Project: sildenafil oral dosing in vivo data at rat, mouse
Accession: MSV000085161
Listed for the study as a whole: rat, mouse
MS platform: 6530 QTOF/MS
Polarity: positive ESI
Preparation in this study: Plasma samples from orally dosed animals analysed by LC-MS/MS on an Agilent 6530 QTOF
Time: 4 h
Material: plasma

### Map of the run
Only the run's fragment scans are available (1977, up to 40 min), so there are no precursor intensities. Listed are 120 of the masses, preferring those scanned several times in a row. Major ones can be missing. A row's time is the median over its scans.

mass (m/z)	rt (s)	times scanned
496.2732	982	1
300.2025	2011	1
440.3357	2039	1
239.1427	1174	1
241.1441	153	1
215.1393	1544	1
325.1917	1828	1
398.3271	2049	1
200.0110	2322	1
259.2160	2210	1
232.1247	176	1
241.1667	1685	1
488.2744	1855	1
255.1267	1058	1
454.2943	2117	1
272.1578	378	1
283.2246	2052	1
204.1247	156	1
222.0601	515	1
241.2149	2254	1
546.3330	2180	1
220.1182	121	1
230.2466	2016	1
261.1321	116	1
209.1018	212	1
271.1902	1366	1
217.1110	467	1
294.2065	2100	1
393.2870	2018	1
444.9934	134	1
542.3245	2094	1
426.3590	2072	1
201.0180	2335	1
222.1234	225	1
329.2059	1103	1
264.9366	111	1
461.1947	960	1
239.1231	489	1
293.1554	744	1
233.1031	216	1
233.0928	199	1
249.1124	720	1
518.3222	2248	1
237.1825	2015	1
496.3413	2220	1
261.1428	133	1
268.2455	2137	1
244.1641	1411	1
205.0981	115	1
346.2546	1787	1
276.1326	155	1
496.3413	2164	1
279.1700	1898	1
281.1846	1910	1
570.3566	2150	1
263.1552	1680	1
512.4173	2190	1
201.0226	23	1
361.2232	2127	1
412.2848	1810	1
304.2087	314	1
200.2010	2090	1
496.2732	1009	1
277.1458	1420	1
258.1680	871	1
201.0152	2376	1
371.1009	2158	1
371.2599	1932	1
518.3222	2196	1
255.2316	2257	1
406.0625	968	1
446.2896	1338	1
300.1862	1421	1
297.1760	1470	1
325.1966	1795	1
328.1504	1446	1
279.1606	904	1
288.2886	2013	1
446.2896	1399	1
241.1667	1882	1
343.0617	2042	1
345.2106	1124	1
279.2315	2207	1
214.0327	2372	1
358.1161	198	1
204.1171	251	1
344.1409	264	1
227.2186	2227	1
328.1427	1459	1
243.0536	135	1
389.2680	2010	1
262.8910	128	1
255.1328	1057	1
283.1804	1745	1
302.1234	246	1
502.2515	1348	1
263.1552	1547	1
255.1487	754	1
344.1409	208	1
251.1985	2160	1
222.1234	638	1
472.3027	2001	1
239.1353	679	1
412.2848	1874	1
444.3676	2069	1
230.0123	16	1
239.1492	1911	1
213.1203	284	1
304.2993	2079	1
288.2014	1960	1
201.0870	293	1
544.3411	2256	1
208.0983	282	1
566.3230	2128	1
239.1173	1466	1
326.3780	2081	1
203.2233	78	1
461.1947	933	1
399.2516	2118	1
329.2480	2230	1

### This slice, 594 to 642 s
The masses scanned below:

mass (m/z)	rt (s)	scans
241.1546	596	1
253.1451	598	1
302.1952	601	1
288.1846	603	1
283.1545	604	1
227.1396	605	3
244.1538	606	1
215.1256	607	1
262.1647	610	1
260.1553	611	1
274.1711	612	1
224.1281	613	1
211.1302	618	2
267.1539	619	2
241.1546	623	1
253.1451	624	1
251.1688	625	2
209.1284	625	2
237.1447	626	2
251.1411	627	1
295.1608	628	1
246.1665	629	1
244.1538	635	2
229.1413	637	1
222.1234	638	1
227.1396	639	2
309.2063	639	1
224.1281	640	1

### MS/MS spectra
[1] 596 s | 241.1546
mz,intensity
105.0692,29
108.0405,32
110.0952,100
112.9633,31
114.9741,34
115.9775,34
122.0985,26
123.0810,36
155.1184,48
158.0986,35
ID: Best ion formula, uncertain: C12H21N2O3+. Some main peaks are unassigned, so the spectrum may be mixed.

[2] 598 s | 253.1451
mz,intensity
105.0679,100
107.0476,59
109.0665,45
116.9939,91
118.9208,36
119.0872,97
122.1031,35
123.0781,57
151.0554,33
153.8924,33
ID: Best ion formula, uncertain: C14H21O4+. The call may need more than this one scan. Some main peaks are unassigned, so the spectrum may be mixed.

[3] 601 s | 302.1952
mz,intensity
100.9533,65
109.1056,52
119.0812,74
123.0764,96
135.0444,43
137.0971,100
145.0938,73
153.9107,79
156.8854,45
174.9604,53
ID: Best ion formula, uncertain: C15H28NO5+. The call may need more than this one scan. Some main peaks are unassigned, so the spectrum may be mixed.

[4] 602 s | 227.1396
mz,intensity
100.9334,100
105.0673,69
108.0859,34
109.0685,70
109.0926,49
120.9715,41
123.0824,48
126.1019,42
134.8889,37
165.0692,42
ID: No annotation.

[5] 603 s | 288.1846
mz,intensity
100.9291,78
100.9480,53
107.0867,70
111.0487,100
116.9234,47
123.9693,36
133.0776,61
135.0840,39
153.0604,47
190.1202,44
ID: Low-mass fragments fit 107.0867 C8H11+.

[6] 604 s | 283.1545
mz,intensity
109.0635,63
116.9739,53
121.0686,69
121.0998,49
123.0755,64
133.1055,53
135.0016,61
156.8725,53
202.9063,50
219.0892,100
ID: C15H23O5+; most likely C15H22O5 as [M+H]+. No structure assigned. Some main peaks are unassigned, so the spectrum may be mixed.

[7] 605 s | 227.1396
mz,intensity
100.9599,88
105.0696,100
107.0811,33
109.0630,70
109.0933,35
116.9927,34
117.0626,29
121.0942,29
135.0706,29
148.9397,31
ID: Low-mass fragments fit 107.0811 C3H11N2O2+, 105.0696 C8H9+.

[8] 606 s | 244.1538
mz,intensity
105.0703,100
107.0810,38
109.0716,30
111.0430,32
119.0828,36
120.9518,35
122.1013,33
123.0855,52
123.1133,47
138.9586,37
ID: Best ion formula, uncertain: C12H22NO4+. Some main peaks are unassigned, so the spectrum may be mixed.

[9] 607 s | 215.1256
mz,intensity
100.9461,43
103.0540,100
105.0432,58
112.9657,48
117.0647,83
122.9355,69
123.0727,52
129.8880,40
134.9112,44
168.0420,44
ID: Not annotated.

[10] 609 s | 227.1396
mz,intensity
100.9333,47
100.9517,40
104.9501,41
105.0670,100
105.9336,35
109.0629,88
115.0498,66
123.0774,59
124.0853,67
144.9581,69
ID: Low-mass fragments fit 115.0498 C4H7N2O2+.

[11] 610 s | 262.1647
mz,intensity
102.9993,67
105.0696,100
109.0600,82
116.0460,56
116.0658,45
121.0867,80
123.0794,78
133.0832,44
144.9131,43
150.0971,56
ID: Best ion formula, uncertain: C12H24NO5+. Some main peaks are unassigned, so the spectrum may be mixed.

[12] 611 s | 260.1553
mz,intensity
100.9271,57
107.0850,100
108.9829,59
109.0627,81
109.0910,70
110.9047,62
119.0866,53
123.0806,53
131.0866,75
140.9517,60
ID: Unassigned.

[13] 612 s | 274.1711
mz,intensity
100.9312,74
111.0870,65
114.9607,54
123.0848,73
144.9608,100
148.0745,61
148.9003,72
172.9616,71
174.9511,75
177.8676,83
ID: No confident match or formula.

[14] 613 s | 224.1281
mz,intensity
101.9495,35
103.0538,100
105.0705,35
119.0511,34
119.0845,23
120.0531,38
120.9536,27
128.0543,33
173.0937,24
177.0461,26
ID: Composition C12H18NO3+; not identified further. Some main peaks are unassigned, so the spectrum may be mixed.

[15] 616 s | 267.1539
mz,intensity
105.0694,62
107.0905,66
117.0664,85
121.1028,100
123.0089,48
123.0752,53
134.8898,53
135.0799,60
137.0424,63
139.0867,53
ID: Low-mass fragments fit 105.0694 C8H9+.

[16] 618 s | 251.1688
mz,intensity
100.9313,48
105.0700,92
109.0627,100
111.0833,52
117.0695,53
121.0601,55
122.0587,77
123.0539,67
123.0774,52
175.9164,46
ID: No confident match or formula.

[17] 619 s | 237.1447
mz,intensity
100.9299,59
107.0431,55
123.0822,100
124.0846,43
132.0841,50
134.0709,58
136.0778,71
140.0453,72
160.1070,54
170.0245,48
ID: Low-mass fragments fit 160.1070 C6H14N3O2+.

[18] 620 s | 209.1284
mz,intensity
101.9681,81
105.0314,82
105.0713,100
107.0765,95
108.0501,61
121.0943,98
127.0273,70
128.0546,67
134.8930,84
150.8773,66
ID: Best ion formula, uncertain: C11H17N2O2+. Some main peaks are unassigned, so the spectrum may be mixed.

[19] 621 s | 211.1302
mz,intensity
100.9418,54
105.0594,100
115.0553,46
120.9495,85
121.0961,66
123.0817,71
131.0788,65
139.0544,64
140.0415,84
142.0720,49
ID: No confident match or formula.

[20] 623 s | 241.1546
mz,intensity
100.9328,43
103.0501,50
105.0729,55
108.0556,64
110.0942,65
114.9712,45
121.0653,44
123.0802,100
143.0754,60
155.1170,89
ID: C12H21N2O3+; most likely C12H20N2O3 as [M+H]+. No structure assigned. Some main peaks are unassigned, so the spectrum may be mixed.

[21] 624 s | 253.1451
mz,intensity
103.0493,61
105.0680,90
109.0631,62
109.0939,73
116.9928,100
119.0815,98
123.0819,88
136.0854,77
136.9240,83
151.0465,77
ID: No annotation.

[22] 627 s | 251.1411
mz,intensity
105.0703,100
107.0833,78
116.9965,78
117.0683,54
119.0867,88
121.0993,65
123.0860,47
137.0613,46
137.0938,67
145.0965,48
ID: Low-mass fragments fit 145.0965 C6H13N2O2+, 119.0867 C9H11+, 105.0703 C8H9+.

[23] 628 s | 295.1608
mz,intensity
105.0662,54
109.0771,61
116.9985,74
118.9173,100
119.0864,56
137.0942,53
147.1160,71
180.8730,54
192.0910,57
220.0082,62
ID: Low-mass fragments fit 109.0771 C6H9N2+.

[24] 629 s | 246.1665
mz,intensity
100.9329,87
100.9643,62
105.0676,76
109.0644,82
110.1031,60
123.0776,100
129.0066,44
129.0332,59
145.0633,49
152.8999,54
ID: Unknown.

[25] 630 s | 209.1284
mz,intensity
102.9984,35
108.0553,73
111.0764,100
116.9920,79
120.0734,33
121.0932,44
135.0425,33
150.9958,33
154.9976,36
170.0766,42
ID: Best ion formula, uncertain: C11H17N2O2+. Some main peaks are unassigned, so the spectrum may be mixed.

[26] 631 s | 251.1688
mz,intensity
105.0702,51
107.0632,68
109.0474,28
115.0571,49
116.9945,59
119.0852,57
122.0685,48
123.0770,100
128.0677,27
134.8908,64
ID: Unassigned.

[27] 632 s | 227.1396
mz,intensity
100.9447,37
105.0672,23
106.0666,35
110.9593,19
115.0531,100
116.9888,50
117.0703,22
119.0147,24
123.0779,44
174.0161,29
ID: Low-mass fragments fit 117.0703 C9H9+.

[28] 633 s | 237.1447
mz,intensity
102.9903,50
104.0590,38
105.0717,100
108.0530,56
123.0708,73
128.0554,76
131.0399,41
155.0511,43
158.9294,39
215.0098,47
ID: Unassigned.

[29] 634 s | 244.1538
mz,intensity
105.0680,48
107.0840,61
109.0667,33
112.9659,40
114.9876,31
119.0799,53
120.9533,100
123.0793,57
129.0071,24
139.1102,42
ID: Best ion formula, uncertain: C12H22NO4+. Some main peaks are unassigned, so the spectrum may be mixed.

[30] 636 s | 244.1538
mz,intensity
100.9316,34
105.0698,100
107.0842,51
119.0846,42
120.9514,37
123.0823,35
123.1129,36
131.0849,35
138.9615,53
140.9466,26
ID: Best ion formula, uncertain: C12H22NO4+. Some main peaks are unassigned, so the spectrum may be mixed.

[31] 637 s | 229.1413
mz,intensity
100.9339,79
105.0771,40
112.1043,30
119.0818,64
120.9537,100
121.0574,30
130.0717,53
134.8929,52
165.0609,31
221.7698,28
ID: No annotation.

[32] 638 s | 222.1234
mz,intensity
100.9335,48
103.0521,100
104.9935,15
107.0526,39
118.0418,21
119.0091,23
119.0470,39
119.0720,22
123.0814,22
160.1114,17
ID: Not annotated.

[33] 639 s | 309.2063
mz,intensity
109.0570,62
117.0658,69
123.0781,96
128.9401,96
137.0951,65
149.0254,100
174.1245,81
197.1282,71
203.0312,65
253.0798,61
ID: No confident match or formula.

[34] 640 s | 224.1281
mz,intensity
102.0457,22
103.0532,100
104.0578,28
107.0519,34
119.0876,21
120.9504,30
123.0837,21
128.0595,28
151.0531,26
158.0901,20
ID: Best ion formula, uncertain: C12H18NO3+. Some main peaks are unassigned, so the spectrum may be mixed.

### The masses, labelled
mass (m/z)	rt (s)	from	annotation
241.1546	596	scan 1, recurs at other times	tentatively C12H21N2O3+ (the spectrum may be mixed) (perhaps background, or a peak's tail)
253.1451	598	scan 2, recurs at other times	tentatively C14H21O4+ (the spectrum may be mixed) (perhaps background, or a peak's tail)
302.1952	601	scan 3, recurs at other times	tentatively C15H28NO5+ (the spectrum may be mixed) (perhaps background, or a peak's tail)
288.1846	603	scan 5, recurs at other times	unlabelled (perhaps background, or a peak's tail)
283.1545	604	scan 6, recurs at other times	probably C15H22O5 [M+H]+ (the spectrum may be mixed) (perhaps background, or a peak's tail)
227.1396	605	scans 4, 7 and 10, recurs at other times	unlabelled (perhaps background, or a peak's tail)
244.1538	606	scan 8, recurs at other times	tentatively C12H22NO4+ (the spectrum may be mixed) (perhaps background, or a peak's tail)
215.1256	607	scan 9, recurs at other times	unlabelled (perhaps background, or a peak's tail)
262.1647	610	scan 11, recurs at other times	tentatively C12H24NO5+ (the spectrum may be mixed) (perhaps background, or a peak's tail)
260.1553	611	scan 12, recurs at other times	unlabelled (perhaps background, or a peak's tail)
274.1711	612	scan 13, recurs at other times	unlabelled (perhaps background, or a peak's tail)
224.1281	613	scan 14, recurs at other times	probably C12H18NO3+ (the spectrum may be mixed) (perhaps background, or a peak's tail)
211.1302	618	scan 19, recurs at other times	unlabelled (perhaps background, or a peak's tail)
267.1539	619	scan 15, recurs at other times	unlabelled (perhaps background, or a peak's tail)
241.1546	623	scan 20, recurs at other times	probably C12H20N2O3 [M+H]+ (the spectrum may be mixed) (perhaps background, or a peak's tail)
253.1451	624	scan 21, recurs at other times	unlabelled (perhaps background, or a peak's tail)
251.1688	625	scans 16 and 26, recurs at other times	unlabelled (perhaps background, or a peak's tail)
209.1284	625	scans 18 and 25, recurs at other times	tentatively C11H17N2O2+ (the spectrum may be mixed) (perhaps background, or a peak's tail)
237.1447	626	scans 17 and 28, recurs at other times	unlabelled (perhaps background, or a peak's tail)
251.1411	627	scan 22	unlabelled
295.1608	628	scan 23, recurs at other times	unlabelled (perhaps background, or a peak's tail)
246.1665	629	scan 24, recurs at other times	unlabelled (perhaps background, or a peak's tail)
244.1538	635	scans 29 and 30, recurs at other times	tentatively C12H22NO4+ (the spectrum may be mixed) (perhaps background, or a peak's tail)
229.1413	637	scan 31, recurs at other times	unlabelled (perhaps background, or a peak's tail)
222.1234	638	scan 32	unlabelled
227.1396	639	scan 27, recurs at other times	unlabelled (perhaps background, or a peak's tail)
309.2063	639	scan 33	unlabelled
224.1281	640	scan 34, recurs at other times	tentatively C12H18NO3+ (the spectrum may be mixed) (perhaps background, or a peak's tail)